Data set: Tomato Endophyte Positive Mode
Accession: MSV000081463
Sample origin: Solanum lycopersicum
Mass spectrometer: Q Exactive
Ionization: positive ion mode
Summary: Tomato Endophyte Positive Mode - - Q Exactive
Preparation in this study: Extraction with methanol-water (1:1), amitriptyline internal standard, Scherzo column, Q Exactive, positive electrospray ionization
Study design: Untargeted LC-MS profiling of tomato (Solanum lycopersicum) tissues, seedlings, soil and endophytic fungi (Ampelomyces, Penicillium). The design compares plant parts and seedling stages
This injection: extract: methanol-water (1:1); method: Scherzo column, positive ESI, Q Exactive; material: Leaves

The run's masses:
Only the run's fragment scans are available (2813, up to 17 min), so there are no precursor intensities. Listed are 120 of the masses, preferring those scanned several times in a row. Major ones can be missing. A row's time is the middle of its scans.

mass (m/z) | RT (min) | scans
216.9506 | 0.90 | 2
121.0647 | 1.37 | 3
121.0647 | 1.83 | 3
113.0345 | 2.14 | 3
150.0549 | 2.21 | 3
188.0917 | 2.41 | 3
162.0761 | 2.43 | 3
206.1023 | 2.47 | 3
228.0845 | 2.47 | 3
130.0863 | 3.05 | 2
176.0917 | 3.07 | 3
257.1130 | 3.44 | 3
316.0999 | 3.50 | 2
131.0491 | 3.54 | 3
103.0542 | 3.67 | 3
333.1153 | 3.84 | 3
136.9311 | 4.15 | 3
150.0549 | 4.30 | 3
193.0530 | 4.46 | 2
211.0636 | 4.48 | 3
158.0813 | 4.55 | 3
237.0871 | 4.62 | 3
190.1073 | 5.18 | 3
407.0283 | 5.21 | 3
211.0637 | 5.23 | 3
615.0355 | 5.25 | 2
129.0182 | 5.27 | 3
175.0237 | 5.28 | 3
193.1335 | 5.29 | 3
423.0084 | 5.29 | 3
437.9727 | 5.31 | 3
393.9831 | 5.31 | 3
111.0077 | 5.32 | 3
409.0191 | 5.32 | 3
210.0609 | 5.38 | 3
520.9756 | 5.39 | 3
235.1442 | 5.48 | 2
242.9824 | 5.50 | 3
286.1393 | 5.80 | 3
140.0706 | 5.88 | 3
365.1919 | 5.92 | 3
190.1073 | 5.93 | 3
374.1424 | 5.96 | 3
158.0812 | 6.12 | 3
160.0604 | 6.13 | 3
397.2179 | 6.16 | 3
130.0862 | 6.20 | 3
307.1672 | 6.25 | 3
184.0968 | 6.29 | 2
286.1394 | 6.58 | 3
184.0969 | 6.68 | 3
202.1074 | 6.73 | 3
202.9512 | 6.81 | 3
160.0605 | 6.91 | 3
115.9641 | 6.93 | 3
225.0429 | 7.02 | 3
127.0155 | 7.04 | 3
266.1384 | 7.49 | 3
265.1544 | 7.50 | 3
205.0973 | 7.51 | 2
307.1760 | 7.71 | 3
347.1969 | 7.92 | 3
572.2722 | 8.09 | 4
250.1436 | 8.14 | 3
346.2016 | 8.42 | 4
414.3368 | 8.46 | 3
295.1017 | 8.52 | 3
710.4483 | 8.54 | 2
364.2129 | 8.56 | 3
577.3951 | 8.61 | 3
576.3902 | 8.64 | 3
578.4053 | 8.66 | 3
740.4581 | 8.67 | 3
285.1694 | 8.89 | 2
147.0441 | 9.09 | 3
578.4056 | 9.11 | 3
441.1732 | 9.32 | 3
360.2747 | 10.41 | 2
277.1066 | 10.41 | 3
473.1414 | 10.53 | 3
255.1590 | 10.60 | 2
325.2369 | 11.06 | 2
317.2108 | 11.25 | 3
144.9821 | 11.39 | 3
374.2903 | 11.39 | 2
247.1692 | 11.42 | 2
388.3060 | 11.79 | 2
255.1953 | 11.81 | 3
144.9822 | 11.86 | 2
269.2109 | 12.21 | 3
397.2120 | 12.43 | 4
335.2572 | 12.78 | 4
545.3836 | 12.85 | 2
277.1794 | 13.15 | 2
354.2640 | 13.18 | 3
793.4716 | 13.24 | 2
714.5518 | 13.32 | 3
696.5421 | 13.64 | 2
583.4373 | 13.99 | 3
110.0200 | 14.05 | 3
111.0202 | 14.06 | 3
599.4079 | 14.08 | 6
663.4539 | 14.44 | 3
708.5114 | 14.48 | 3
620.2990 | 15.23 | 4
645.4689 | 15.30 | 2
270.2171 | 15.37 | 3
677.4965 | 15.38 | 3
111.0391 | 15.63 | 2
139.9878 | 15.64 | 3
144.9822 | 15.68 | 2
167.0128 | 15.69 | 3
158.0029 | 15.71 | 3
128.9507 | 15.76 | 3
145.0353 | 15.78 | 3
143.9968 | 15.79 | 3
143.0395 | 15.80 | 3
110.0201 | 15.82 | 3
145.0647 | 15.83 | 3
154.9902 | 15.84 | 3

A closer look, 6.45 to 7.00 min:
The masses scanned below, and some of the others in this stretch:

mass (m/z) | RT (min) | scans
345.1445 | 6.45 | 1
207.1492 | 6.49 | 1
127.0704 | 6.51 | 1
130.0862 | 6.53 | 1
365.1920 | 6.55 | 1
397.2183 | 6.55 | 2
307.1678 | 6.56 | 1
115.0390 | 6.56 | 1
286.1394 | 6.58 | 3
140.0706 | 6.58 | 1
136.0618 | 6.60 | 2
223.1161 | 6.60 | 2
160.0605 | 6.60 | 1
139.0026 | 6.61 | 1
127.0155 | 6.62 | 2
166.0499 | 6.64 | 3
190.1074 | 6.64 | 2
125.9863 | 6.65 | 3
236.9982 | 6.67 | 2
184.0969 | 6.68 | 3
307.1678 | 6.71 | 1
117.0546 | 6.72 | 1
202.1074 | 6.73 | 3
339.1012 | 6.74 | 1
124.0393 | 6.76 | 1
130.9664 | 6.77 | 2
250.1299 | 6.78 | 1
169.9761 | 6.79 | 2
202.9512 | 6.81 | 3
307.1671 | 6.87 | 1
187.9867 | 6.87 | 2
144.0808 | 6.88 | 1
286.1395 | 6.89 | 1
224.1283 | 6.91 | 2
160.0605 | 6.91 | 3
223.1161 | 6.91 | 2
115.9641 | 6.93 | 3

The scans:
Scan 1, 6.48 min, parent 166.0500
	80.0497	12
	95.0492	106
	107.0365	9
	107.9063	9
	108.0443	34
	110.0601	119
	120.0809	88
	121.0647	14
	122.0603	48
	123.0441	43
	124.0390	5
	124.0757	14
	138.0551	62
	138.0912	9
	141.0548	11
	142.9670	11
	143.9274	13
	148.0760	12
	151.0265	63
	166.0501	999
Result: C8H8NO3+; most likely C8H7NO3 as [M+H]+. No structure assigned.
Peak assignments:
166.0501: precursor
151.0265: C7H5NO3+•
138.0551: C7H8NO2+ (CO lost)
124.0390: C6H6NO2+ (C2H2O lost)
123.0441: C7H7O2+ (HNCO lost)
122.0603: C7H8NO+ (CO2 lost)
110.0601: C6H8NO+ (C2O2 lost)
108.0443: C6H6NO+ (C2H2O2 lost)
95.0492: C6H7O+ (C2HNO2 lost)
80.0497: C5H6N+ (C3H2O3 lost)
Candidates for C8H7NO3 [M+H]+, with the chance of each:
Coixol, COc1ccc2nc(O)oc2c1 (0.46)
5-methoxy-3H-1,3-benzoxazol-2-one, COc1ccc2oc(=O)[nH]c2c1 (0.11)
other (0.43)

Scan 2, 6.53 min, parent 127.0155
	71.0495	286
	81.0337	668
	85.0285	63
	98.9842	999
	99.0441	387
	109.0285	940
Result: Likely Ethyl dihydrogen phosphate, CCOP(=O)(O)O (C2H7O4P, [M+H]+).

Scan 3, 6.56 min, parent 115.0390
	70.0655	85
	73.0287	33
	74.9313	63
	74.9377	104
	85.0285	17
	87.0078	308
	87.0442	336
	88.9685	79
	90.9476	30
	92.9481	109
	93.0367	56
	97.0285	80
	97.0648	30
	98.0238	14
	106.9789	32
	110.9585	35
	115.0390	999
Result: Mass differences fit H2O to 97.0285, CO to 87.0442, C2H4 to 87.0078. Fragments with one fitting formula: 97.0285 C5H5O2+, 87.0442 C4H7O2+, 87.0078 C3H3O3+, 73.0287 C3H5O2+.

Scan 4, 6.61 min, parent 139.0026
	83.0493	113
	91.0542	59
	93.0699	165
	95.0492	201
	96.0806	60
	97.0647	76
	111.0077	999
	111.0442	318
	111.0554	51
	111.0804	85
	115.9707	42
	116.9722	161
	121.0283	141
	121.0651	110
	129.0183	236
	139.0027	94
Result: Ion formula C6H3O4+; adduct and structure open.

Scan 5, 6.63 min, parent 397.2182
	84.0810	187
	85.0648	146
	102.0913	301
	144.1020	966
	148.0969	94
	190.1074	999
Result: Fragments with one fitting formula: 148.0969 C6H14NO3+, 144.1020 C7H14NO2+, 102.0913 C5H12NO+, 85.0648 C5H9O+, 84.0810 C5H10N+. Often a marker: 84.0810 (lysine or pipecolate immonium); isomers are possible. Formula candidates: C16H33N2O9+, score 0.43.

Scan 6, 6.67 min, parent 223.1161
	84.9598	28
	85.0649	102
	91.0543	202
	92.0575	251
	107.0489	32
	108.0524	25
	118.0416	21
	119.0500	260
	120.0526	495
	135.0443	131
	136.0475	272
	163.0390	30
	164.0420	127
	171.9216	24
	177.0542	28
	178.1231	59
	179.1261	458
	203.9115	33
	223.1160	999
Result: Ion formula C12H16NO3+; adduct and structure open. What was isolated is the M+1 isotope of that ion.

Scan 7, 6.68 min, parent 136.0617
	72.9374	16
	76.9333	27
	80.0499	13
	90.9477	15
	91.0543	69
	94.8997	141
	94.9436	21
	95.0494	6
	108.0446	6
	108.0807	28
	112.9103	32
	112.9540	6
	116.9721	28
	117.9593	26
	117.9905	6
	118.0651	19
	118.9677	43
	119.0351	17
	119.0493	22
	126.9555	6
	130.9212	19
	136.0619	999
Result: Ion formula C5H6N5+; adduct and structure open.

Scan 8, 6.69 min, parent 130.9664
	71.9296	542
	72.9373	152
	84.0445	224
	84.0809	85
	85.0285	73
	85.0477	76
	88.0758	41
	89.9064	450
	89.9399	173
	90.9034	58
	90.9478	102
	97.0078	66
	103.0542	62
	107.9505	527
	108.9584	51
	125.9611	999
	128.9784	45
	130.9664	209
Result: Likely inorganic or metal-containing ion.

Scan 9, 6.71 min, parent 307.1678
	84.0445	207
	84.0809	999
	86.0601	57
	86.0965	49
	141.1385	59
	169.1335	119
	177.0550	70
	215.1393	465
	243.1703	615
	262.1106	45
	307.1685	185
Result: Fragments with one fitting formula: 169.1335 C9H17N2O+, 141.1385 C8H17N2+, 86.0601 C4H8NO+, 84.0809 C5H10N+, 84.0445 C4H6NO+. Often a marker: 84.0809 (lysine or pipecolate immonium), 84.0445 (glutamate or glutamine fragment); isomers are possible. Formula candidates: C13H27N2O4S+, score 0.46.

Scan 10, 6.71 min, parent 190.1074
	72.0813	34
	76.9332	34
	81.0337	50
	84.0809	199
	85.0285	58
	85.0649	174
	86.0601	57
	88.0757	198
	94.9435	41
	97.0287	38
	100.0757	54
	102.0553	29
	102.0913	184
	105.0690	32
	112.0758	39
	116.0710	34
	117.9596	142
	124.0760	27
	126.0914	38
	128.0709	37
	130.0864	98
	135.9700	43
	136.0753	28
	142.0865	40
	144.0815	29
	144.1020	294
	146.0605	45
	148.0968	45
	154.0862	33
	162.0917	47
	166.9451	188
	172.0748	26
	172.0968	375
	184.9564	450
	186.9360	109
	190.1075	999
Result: Ion formula C8H16NO4+; adduct and structure open.
Peak assignments:
190.1075: precursor
172.0968: C8H14NO3+ (H2O lost)
154.0862: C8H12NO2+ (2 H2O lost)
148.0968: C6H14NO3+ (C2H2O lost)
144.1020: C7H14NO2+ (CH2O2 lost)
142.0865: C7H12NO2+ (CH4O2 lost)
136.0753: C8H10NO+ (3 H2O lost)
130.0864: C6H12NO2+ (C2H4O2 lost)
128.0709: C6H10NO2+ (C2H6O2 lost)
126.0914: C7H12NO+ (CH2O2 + H2O lost)
124.0760: C7H10NO+
116.0710: C5H10NO2+ (C3H6O2 lost)
112.0758: C6H10NO+ (C2H6O3 lost)
102.0913: C5H12NO+ (C3H4O3 lost)
102.0553: C4H8NO2+ (C4H8O2 lost)
100.0757: C5H10NO+ (C3H6O3 lost)
97.0287: C5H5O2+
88.0757: C4H10NO+
86.0601: C4H8NO+
85.0649: C5H9O+
85.0285: C4H5O2+
84.0809: C5H10N+
81.0337: C5H5O+
72.0813: C4H10N+

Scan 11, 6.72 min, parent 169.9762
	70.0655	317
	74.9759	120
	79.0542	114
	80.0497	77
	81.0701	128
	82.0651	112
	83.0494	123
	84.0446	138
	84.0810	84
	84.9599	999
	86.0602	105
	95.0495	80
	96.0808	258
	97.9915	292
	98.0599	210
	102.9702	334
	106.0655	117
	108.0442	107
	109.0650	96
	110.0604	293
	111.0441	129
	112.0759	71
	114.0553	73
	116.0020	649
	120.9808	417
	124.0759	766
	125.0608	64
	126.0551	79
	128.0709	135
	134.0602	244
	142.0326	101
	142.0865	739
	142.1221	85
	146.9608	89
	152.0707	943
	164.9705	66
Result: No annotation.

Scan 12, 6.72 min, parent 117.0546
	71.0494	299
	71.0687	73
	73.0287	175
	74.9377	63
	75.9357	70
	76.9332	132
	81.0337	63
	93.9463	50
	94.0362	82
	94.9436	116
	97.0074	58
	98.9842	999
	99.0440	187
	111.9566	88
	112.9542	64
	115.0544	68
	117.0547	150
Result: Ion formula C5H9O3+; adduct and structure open.

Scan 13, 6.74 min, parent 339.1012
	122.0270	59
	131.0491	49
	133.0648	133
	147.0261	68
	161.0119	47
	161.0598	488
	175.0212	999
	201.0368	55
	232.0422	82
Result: Formula candidates: C15H19N2O5S+, score 0.76. Top candidate: [M+H]+ of C15H18N2O5S. If C15H19N2O5S+: peaks explained: 232.0422 C12H10NO2S+, 201.0368 C12H9OS+, 175.0212 C10H7OS+, 161.0598 C10H9O2+, 147.0261 C9H7S+, 133.0648 C9H9O+, 131.0491 C9H7O+, 122.0270 C3H8NO2S+.

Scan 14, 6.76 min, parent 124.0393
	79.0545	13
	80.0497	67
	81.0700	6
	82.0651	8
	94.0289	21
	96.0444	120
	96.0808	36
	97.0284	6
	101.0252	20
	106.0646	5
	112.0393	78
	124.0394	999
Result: C6H6NO2+; most likely C6H5NO2 as [M+H]+. No structure assigned.
Peak assignments:
124.0394: precursor
97.0284: C5H5O2+ (HCN lost)
96.0444: C5H6NO+ (CO lost)
94.0289: C5H4NO+ (CH2O lost)
80.0497: C5H6N+ (CO2 lost)

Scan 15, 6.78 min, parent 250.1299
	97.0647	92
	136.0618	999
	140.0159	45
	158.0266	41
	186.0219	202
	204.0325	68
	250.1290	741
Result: Best ion formula, uncertain: C11H16N5O2+. This scan alone may not settle the call.
Peak assignments:
250.1290: precursor
136.0618: C5H6N5+
97.0647: C6H9O+
Candidates for C11H15N5O2 [M+H]+, with the chance of each:
Nc1ncnc2c1ncn2C1CC(CO)C1CO (0.09)
4-(6-aminopurin-9-yl)-2-(hydroxymethyl)cyclopentan-1-ol, Nc1ncnc2c1ncn2C1CC(O)C(CO)C1 (0.06)
2-(6-aminopurin-9-yl)-5-(hydroxymethyl)cyclopentan-1-ol, Nc1ncnc2c1ncn2C1CCC(CO)C1O (0.06)
other (0.79)

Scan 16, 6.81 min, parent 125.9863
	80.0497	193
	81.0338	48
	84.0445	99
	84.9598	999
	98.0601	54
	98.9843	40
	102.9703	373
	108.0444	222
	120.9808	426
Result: Likely calcium adduct ion: CaC3H4NO2+.

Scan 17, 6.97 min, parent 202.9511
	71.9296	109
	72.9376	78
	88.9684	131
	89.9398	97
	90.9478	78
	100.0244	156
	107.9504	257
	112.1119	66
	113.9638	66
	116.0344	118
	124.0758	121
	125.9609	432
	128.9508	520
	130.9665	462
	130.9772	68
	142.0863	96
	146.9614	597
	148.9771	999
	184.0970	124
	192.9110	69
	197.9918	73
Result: Likely inorganic or metal-containing ion.

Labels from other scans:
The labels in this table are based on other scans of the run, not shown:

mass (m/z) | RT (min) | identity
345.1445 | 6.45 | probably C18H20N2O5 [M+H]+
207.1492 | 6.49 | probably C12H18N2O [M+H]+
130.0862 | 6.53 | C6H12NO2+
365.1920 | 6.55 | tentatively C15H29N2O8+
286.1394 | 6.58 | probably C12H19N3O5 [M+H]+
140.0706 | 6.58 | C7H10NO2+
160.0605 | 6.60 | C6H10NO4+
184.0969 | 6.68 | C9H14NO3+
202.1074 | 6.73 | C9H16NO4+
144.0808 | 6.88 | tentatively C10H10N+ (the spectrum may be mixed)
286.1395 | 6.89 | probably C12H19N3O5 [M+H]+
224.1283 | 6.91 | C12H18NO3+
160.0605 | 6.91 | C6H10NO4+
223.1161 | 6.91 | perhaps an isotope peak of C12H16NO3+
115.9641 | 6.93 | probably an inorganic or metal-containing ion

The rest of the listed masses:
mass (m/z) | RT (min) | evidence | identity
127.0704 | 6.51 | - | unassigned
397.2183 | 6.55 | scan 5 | unassigned
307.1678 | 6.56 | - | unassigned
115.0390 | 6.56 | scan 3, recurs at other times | unassigned (perhaps background, or a peak's tail)
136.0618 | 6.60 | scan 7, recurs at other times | probably C5H6N5+ (perhaps background, or a peak's tail)
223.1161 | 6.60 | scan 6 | perhaps an isotope peak of C12H16NO3+
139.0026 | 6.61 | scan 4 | probably C6H3O4+
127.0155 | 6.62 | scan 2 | likely Ethyl dihydrogen phosphate, C2H7O4P [M+H]+
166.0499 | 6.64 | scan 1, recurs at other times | probably C8H7NO3 [M+H]+ (perhaps background, or a peak's tail)
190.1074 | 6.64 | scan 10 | C8H16NO4+
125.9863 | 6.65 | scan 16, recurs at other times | probably a calcium adduct ion (perhaps background, or a peak's tail)
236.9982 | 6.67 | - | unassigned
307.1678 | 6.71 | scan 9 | unassigned
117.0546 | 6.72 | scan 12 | probably C5H9O3+
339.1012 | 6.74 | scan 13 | unassigned
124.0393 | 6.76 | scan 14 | probably C6H5NO2 [M+H]+
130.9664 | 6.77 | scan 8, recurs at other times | probably an inorganic or metal-containing ion (perhaps background, or a peak's tail)
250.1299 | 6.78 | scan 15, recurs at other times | tentatively C11H16N5O2+ (perhaps background, or a peak's tail)
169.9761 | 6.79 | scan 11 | unassigned
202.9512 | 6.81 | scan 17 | probably an inorganic or metal-containing ion
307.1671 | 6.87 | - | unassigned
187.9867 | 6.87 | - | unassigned